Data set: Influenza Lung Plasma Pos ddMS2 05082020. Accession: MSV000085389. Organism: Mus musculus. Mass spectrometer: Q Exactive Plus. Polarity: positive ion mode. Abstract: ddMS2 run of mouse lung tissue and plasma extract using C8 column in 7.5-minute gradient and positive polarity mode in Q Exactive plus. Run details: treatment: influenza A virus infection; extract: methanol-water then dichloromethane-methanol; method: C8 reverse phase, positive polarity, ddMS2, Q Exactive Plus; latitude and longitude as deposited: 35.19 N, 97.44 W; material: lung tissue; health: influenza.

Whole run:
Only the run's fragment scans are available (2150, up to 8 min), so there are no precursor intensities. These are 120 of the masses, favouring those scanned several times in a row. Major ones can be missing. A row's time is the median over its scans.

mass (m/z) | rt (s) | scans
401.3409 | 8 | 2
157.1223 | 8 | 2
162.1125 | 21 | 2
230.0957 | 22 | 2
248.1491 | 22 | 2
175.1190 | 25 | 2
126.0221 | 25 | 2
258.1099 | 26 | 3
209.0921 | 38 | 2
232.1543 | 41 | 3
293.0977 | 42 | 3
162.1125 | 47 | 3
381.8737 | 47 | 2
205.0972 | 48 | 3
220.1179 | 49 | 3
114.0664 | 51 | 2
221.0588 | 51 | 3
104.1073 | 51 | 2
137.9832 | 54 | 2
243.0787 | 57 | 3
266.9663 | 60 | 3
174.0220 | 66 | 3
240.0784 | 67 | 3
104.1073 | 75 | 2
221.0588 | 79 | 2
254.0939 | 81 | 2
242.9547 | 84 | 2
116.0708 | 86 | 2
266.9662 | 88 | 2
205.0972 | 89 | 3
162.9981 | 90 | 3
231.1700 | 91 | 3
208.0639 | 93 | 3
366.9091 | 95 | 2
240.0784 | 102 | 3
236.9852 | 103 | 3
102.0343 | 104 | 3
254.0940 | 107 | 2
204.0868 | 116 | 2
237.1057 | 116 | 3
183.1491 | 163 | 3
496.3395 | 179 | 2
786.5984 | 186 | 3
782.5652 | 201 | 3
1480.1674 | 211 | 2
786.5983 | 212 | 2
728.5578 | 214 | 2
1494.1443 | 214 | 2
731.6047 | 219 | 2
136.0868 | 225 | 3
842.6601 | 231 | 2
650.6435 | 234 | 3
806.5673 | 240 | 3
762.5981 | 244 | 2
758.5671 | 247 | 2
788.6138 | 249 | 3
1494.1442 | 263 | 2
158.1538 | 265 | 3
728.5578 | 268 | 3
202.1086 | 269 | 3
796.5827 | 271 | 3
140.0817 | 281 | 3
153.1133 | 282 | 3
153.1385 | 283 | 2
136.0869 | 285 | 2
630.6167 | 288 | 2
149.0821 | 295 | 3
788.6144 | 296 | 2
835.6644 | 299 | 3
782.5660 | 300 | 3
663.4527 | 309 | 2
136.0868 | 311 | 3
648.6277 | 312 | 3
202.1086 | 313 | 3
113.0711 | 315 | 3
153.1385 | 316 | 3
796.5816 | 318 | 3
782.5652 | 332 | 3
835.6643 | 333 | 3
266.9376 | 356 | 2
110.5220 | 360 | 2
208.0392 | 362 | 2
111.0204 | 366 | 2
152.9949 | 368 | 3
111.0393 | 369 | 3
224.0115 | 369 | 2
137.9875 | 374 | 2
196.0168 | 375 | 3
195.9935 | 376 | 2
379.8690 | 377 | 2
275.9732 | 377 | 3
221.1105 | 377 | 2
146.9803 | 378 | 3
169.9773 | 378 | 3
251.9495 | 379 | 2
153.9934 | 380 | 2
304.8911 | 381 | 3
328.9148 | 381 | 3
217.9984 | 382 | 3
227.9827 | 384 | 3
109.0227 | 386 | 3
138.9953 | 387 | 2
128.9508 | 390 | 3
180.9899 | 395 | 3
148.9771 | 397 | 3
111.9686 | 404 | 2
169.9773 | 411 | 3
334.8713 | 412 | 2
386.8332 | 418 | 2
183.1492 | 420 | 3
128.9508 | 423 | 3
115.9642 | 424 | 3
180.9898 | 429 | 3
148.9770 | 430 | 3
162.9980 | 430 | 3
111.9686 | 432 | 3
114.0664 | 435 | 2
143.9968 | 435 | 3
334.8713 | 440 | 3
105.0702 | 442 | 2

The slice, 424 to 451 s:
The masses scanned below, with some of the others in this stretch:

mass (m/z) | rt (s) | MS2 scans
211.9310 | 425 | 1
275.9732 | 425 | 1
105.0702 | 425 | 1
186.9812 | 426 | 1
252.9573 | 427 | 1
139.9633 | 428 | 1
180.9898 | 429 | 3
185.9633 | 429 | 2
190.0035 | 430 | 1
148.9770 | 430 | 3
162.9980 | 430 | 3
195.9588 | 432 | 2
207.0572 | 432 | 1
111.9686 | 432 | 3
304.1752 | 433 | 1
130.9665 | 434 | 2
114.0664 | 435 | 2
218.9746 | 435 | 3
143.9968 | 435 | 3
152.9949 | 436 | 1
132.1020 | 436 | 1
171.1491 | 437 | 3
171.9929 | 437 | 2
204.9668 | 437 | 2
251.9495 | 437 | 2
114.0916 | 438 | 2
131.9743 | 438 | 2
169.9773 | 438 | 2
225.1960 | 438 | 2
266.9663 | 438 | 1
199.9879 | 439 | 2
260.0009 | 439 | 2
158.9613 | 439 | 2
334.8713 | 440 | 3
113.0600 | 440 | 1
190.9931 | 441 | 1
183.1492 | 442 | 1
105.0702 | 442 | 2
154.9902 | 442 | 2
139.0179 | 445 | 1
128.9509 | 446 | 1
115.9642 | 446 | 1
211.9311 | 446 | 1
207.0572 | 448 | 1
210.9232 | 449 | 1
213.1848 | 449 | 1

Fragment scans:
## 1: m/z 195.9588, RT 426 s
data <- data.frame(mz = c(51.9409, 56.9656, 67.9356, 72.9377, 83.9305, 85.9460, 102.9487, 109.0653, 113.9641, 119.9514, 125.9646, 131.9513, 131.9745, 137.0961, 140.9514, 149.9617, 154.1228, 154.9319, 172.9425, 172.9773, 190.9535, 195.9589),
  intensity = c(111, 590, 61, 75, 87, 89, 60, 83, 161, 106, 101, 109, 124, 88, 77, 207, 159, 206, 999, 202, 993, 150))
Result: Likely inorganic or metal-containing ion. Estimated probability 0.80.

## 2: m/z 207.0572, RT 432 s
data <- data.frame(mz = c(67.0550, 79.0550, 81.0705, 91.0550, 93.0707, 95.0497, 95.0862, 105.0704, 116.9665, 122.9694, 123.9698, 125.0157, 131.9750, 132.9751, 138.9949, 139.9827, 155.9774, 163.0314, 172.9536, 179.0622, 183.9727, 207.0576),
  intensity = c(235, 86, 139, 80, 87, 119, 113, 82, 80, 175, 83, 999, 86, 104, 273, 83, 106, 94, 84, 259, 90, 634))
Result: Ion formula probably C12H12ClO+. Another ion of the same compound would help confirm this. Estimated probability 0.87.
Fragment ions:
- 207.0576 precursor
- 179.0622 C11H12Cl+ loss of CO
- 163.0314 C10H8Cl+ loss of C2H4O
- 138.9949 C7H4ClO+ loss of C5H8
- 125.0157 C7H6Cl+ loss of C5H6O
- 105.0704 C8H9+
- 95.0497 C6H7O+
- 93.0707 C7H9+
- 91.0550 C7H7+
- 81.0705 C6H9+
- 79.0550 C6H7+
- 67.0550 C5H7+

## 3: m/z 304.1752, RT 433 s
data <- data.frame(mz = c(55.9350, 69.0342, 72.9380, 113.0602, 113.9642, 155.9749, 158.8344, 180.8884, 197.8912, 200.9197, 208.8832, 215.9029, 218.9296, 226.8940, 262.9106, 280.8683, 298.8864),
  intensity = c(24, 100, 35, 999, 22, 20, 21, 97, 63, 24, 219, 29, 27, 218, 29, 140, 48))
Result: [M+NH4]+ of C14H22O6, probably C=C(C)C(=O)OCCOCCOCCOC(=O)C(=C)C. Estimated probability 0.74.
Fragment ions:
- 113.0602 C6H9O2+ (*CCOC(=O)C(=C)C)
- 69.0342 C4H5O+ (*C(=O)C(=C)C)
Possible structures for C14H22O6 [M+NH4]+ (probability):
- 74% C=C(C)C(=O)OCCOCCOCCOC(=O)C(=C)C
- 26% other

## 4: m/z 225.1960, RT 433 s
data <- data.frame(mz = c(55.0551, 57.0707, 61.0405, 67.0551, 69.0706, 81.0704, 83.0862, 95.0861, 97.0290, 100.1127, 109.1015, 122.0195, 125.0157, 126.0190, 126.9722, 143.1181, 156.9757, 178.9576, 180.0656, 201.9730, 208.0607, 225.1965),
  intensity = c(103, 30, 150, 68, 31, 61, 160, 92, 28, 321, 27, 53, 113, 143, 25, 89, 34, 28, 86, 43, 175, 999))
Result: Likely Dicyclohexylurea, O=C(NC1CCCCC1)NC1CCCCC1 or a close isomer (C13H24N2O, [M+H]+). Estimated probability 0.87.
Fragment ions:
- 225.1965 precursor
- 143.1181 C7H15N2O+ loss of C6H10
- 109.1015 C8H13+
- 100.1127 C6H14N+
- 95.0861 C7H11+
- 83.0862 C6H11+
- 81.0704 C6H9+
- 69.0706 C5H9+
- 67.0551 C5H7+
- 57.0707 C4H9+
- 55.0551 C4H7+
Possible structures for C13H24N2O [M+H]+ (probability):
- 46% Dicyclohexylurea, O=C(NC1CCCCC1)NC1CCCCC1
- 54% other

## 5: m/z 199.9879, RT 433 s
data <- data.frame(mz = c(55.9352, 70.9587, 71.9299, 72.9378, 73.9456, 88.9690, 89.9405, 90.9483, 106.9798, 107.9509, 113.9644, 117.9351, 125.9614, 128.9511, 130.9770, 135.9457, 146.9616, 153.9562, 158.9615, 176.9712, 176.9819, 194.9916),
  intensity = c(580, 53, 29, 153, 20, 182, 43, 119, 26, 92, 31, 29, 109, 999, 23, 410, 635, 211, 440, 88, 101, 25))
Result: Likely inorganic or metal-containing ion. Estimated probability 0.80.

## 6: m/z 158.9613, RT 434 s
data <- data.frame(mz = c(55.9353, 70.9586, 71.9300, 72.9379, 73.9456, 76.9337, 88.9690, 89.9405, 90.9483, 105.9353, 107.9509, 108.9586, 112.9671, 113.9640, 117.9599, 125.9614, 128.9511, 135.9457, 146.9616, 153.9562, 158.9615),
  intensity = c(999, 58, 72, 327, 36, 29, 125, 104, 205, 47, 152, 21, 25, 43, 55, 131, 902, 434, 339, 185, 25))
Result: Likely salt cluster ion. Estimated probability 0.80.

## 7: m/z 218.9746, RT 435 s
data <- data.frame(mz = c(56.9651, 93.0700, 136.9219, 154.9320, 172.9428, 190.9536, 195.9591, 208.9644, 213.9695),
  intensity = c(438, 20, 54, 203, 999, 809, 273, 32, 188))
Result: Likely inorganic or metal-containing ion. Estimated probability 0.80.

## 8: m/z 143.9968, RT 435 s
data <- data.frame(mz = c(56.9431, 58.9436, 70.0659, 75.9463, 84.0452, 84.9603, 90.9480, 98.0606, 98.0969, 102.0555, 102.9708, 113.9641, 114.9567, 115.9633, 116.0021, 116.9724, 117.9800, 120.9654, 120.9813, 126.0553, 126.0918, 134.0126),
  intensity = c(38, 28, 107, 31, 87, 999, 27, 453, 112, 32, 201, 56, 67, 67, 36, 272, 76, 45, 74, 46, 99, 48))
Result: Likely inorganic or metal-containing ion. This scan alone may not settle the call. Estimated probability 0.78.

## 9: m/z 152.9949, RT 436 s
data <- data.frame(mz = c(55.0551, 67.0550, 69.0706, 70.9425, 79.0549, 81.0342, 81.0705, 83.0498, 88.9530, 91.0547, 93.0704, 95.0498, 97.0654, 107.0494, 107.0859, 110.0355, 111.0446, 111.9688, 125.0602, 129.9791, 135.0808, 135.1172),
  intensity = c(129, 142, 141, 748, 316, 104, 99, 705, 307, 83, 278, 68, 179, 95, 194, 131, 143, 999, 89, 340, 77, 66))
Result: No confident match or formula.

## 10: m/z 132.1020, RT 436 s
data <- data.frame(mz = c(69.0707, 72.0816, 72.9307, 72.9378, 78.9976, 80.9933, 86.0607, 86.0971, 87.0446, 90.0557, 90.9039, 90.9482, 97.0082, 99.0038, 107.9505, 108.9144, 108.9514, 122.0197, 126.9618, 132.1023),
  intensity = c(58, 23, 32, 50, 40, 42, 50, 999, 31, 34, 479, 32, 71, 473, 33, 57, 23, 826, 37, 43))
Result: Likely formula C6H13NO2 ([M+H]+, ion C6H14NO2+). Much of the strong signal is not assigned to this ion.

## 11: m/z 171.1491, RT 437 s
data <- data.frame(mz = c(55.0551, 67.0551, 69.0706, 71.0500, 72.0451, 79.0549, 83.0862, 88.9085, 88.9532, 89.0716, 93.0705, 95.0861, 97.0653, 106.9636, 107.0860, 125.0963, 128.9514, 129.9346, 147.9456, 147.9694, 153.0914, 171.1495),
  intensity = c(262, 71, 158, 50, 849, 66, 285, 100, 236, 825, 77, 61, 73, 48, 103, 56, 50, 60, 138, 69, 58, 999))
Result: Likely formula C9H18N2O ([M+H]+, ion C9H19N2O+). Estimated probability 0.87.
Fragment ions:
- 171.1495 precursor
- 125.0963 C8H13O+ loss of CH6N2
- 107.0860 C8H11+
- 97.0653 C6H9O+ loss of C3H10N2
- 95.0861 C7H11+ loss of C2H8N2O
- 93.0705 C7H9+
- 89.0716 C3H9N2O+ loss of C6H10
- 83.0862 C6H11+ loss of C3H8N2O
- 79.0549 C6H7+
- 72.0451 C3H6NO+ loss of C6H13N
- 71.0500 C4H7O+
- 69.0706 C5H9+
- 67.0551 C5H7+
- 55.0551 C4H7+
Possible structures for C9H18N2O [M+H]+ (probability):
- 23% 3-Cyclohexyl-1,1-dimethylurea, CN(C)C(=O)NC1CCCCC1
- 77% other

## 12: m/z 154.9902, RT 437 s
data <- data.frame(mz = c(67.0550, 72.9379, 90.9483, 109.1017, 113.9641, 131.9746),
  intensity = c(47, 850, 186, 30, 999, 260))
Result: Likely inorganic or metal-containing ion. Estimated probability 0.80.

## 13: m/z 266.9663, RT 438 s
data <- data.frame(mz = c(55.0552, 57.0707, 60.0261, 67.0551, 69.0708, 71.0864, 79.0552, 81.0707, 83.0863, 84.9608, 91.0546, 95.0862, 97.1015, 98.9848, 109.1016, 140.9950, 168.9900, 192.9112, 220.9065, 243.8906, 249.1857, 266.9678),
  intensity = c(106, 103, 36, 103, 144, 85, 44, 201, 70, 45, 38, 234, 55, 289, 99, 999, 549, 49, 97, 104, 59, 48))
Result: Ion formula probably C3H9O10P2+. The call may need more than this one scan. Estimated probability 0.81.
Fragment ions:
- 266.9678 precursor
- 168.9900 C3H6O6P+ loss of H3PO4
- 140.9950 C2H6O5P+
- 98.9848 H4O4P+
Possible structures for C3H8O10P2 [M+H]+ (probability):
- 31% 2,3-Bisphosphoglyceric acid, O=C(O)C(COP(=O)(O)O)OP(=O)(O)O
- 24% 1,3-Bisphosphoglyceric acid, O=C(OP(=O)(O)O)C(O)COP(=O)(O)O
- 6% phosphono 3-hydroxy-2-phosphonooxypropanoate, O=C(OP(=O)(O)O)C(CO)OP(=O)(O)O
- 5% (1,2-dihydroxy-3-oxo-3-phosphonooxypropyl)phosphonic acid, O=C(OP(=O)(O)O)C(O)C(O)P(=O)(O)O
- 34% other

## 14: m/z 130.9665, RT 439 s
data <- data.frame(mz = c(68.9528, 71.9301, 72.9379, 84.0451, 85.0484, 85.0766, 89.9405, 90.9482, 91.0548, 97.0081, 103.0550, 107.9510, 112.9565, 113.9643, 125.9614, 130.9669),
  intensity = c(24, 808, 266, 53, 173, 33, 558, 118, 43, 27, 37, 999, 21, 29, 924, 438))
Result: Likely inorganic or metal-containing ion. Estimated probability 0.80.

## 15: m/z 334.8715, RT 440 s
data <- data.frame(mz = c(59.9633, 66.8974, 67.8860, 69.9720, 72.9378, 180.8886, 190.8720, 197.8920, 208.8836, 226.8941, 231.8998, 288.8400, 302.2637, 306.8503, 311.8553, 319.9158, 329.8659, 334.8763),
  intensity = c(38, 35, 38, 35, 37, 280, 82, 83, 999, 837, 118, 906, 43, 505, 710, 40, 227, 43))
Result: Likely inorganic or metal-containing ion. Estimated probability 0.80.

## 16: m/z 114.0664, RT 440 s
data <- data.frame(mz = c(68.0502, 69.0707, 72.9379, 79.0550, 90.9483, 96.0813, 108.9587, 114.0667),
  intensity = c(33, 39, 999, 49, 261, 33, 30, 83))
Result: Ion formula probably C4H8N3O+. Much of the strong signal is not assigned to this ion.

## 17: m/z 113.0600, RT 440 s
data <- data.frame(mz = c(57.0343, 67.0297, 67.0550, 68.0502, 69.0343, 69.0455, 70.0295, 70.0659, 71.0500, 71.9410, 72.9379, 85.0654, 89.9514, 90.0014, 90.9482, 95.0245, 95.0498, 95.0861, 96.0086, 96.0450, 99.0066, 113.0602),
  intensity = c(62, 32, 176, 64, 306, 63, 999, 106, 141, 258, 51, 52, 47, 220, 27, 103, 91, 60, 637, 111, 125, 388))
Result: Mass differences fit C2H2O to 71.0500, CH2O2 to 67.0550. Small ions: 95.0498 C6H7O+, 85.0654 C5H9O+, 71.0500 C4H7O+, 70.0295 C3H4NO+, 69.0455 C3H5N2+, 69.0343 C4H5O+, 68.0502 C4H6N+, 67.0550 C5H7+, 57.0343 C3H5O+.

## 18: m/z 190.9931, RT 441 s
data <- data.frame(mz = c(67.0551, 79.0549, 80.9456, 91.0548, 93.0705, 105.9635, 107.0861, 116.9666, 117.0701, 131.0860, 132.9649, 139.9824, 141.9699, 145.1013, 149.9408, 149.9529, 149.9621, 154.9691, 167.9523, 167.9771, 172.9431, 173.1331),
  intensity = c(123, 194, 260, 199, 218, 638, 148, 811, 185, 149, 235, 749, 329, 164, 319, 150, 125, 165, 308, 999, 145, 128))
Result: Likely inorganic or metal-containing ion. Estimated probability 0.65.

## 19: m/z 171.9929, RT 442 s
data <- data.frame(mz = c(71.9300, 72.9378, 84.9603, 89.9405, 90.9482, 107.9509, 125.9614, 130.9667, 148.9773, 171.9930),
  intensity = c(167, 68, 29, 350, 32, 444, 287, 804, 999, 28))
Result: Likely inorganic or metal-containing ion. Estimated probability 0.80.

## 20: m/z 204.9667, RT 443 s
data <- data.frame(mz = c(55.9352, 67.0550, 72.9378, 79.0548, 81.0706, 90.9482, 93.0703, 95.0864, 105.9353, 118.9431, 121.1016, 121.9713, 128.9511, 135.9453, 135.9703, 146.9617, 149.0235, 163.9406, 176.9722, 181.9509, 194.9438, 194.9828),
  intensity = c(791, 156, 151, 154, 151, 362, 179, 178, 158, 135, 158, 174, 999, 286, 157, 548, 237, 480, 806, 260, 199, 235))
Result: Likely inorganic or metal-containing ion. Estimated probability 0.80.

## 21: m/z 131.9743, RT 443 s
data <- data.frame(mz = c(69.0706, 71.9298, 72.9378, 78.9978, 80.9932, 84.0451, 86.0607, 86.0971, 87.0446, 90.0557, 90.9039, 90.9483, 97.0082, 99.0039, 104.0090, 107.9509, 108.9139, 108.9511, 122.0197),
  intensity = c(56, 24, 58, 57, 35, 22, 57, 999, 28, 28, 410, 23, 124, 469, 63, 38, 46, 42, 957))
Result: Unknown.

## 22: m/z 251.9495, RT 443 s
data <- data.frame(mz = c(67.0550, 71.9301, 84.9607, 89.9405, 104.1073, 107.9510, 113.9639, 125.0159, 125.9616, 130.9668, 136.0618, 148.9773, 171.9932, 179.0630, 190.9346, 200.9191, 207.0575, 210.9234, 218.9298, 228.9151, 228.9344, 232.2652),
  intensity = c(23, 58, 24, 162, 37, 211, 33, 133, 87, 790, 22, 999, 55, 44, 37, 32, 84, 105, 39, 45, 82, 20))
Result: Likely inorganic or metal-containing ion. Estimated probability 0.80.

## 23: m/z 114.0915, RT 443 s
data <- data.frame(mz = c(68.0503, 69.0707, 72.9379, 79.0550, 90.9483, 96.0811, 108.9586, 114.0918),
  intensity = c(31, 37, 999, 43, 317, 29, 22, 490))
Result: Ion formula probably C6H12NO+. Much of the strong signal is not assigned to this ion.

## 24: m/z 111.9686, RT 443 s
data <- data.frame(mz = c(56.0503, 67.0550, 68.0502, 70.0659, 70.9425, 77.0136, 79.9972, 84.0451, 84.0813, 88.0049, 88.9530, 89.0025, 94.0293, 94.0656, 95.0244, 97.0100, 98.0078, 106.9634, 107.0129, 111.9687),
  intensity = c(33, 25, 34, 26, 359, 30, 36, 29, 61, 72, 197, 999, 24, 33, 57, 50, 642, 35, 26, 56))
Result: No annotation.

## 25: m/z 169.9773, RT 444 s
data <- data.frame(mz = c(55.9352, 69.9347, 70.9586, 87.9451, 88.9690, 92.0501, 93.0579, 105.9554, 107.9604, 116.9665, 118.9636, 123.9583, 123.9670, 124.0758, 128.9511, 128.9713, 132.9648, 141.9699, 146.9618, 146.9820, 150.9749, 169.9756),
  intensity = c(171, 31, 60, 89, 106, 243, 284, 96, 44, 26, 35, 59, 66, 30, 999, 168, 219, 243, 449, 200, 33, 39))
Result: Likely inorganic or metal-containing ion. Estimated probability 0.80.

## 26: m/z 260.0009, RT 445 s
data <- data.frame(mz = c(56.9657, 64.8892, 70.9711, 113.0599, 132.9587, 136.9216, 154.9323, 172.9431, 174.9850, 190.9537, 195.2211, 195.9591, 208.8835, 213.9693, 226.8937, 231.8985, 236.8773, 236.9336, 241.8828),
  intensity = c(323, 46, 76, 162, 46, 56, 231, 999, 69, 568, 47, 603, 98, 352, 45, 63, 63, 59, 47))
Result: Likely inorganic or metal-containing ion. Estimated probability 0.80.

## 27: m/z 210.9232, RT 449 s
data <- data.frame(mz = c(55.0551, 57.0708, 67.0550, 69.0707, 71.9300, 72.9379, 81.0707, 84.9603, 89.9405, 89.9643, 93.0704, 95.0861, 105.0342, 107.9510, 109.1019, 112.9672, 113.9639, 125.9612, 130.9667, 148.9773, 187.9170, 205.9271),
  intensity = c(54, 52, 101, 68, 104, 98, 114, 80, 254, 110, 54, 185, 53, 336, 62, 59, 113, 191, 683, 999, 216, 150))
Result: Likely inorganic or metal-containing ion. Estimated probability 0.80.

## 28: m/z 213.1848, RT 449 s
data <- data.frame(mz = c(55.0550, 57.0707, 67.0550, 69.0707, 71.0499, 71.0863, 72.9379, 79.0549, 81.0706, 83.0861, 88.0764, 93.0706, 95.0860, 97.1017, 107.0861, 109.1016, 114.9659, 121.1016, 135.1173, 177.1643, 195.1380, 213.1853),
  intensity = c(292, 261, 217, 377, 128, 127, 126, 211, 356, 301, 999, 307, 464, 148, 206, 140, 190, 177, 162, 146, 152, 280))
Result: Ion formula C13H25O2+; adduct and structure open. Estimated probability 0.99.
Fragment ions:
- 213.1853 precursor
- 177.1643 C13H21+ loss of 2 H2O
- 135.1173 C10H15+
- 109.1016 C8H13+
- 107.0861 C8H11+
- 97.1017 C7H13+
- 95.0860 C7H11+
- 93.0706 C7H9+
- 83.0861 C6H11+
- 81.0706 C6H9+
- 79.0549 C6H7+
- 71.0863 C5H11+
- 71.0499 C4H7O+
- 69.0707 C5H9+
- 67.0550 C5H7+
- 57.0707 C4H9+
- 55.0550 C4H7+

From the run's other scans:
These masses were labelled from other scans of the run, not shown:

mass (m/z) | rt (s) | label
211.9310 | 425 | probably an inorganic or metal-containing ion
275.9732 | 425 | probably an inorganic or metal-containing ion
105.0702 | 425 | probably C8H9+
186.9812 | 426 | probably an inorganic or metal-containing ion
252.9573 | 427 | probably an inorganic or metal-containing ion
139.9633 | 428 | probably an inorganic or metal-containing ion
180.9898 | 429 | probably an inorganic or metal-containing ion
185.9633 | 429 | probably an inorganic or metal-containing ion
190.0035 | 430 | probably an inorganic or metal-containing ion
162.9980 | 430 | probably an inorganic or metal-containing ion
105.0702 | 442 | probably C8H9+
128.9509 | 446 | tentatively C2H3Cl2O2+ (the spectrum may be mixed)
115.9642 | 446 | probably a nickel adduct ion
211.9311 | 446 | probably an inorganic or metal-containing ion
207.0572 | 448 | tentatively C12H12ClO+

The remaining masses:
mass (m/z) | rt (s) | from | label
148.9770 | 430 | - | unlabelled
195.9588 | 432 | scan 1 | probably an inorganic or metal-containing ion
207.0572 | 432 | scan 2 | tentatively C12H12ClO+
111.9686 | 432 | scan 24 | unlabelled
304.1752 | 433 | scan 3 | likely C=C(C)C(=O)OCCOCCOCCOC(=O)C(=C)C, C14H22O6 [M+NH4]+, usually a lab contaminant
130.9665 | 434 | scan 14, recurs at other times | probably an inorganic or metal-containing ion (perhaps background, or a peak's tail)
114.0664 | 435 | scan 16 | tentatively C4H8N3O+ (the spectrum may be mixed)
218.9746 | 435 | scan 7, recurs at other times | probably an inorganic or metal-containing ion (perhaps background, or a peak's tail)
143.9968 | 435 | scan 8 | probably an inorganic or metal-containing ion
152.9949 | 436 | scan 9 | unlabelled
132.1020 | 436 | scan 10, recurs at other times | probably C6H13NO2 [M+H]+ (the spectrum may be mixed) (perhaps background, or a peak's tail)
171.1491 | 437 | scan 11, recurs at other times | probably C9H18N2O [M+H]+ (perhaps background, or a peak's tail)
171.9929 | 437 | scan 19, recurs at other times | probably an inorganic or metal-containing ion (perhaps background, or a peak's tail)
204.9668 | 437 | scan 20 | probably an inorganic or metal-containing ion
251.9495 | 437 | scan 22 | probably an inorganic or metal-containing ion
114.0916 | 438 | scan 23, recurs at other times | tentatively C6H12NO+ (the spectrum may be mixed) (perhaps background, or a peak's tail)
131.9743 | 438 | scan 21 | unlabelled
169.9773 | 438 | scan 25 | probably an inorganic or metal-containing ion
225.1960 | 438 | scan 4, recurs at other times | likely Dicyclohexylurea or an isomer, C13H24N2O [M+H]+, usually a lab contaminant (perhaps background, or a peak's tail)
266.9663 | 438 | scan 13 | tentatively C3H9O10P2+
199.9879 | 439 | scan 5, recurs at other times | probably an inorganic or metal-containing ion (perhaps background, or a peak's tail)
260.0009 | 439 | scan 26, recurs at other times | probably an inorganic or metal-containing ion (perhaps background, or a peak's tail)
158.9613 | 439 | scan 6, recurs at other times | probably a salt cluster ion (perhaps background, or a peak's tail)
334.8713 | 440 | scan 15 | probably an inorganic or metal-containing ion
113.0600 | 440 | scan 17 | unlabelled
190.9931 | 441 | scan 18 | probably an inorganic or metal-containing ion
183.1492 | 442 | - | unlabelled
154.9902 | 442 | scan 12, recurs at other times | probably an inorganic or metal-containing ion (perhaps background, or a peak's tail)
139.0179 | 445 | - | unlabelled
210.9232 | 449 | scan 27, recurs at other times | probably an inorganic or metal-containing ion (perhaps background, or a peak's tail)
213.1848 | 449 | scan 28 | C13H25O2+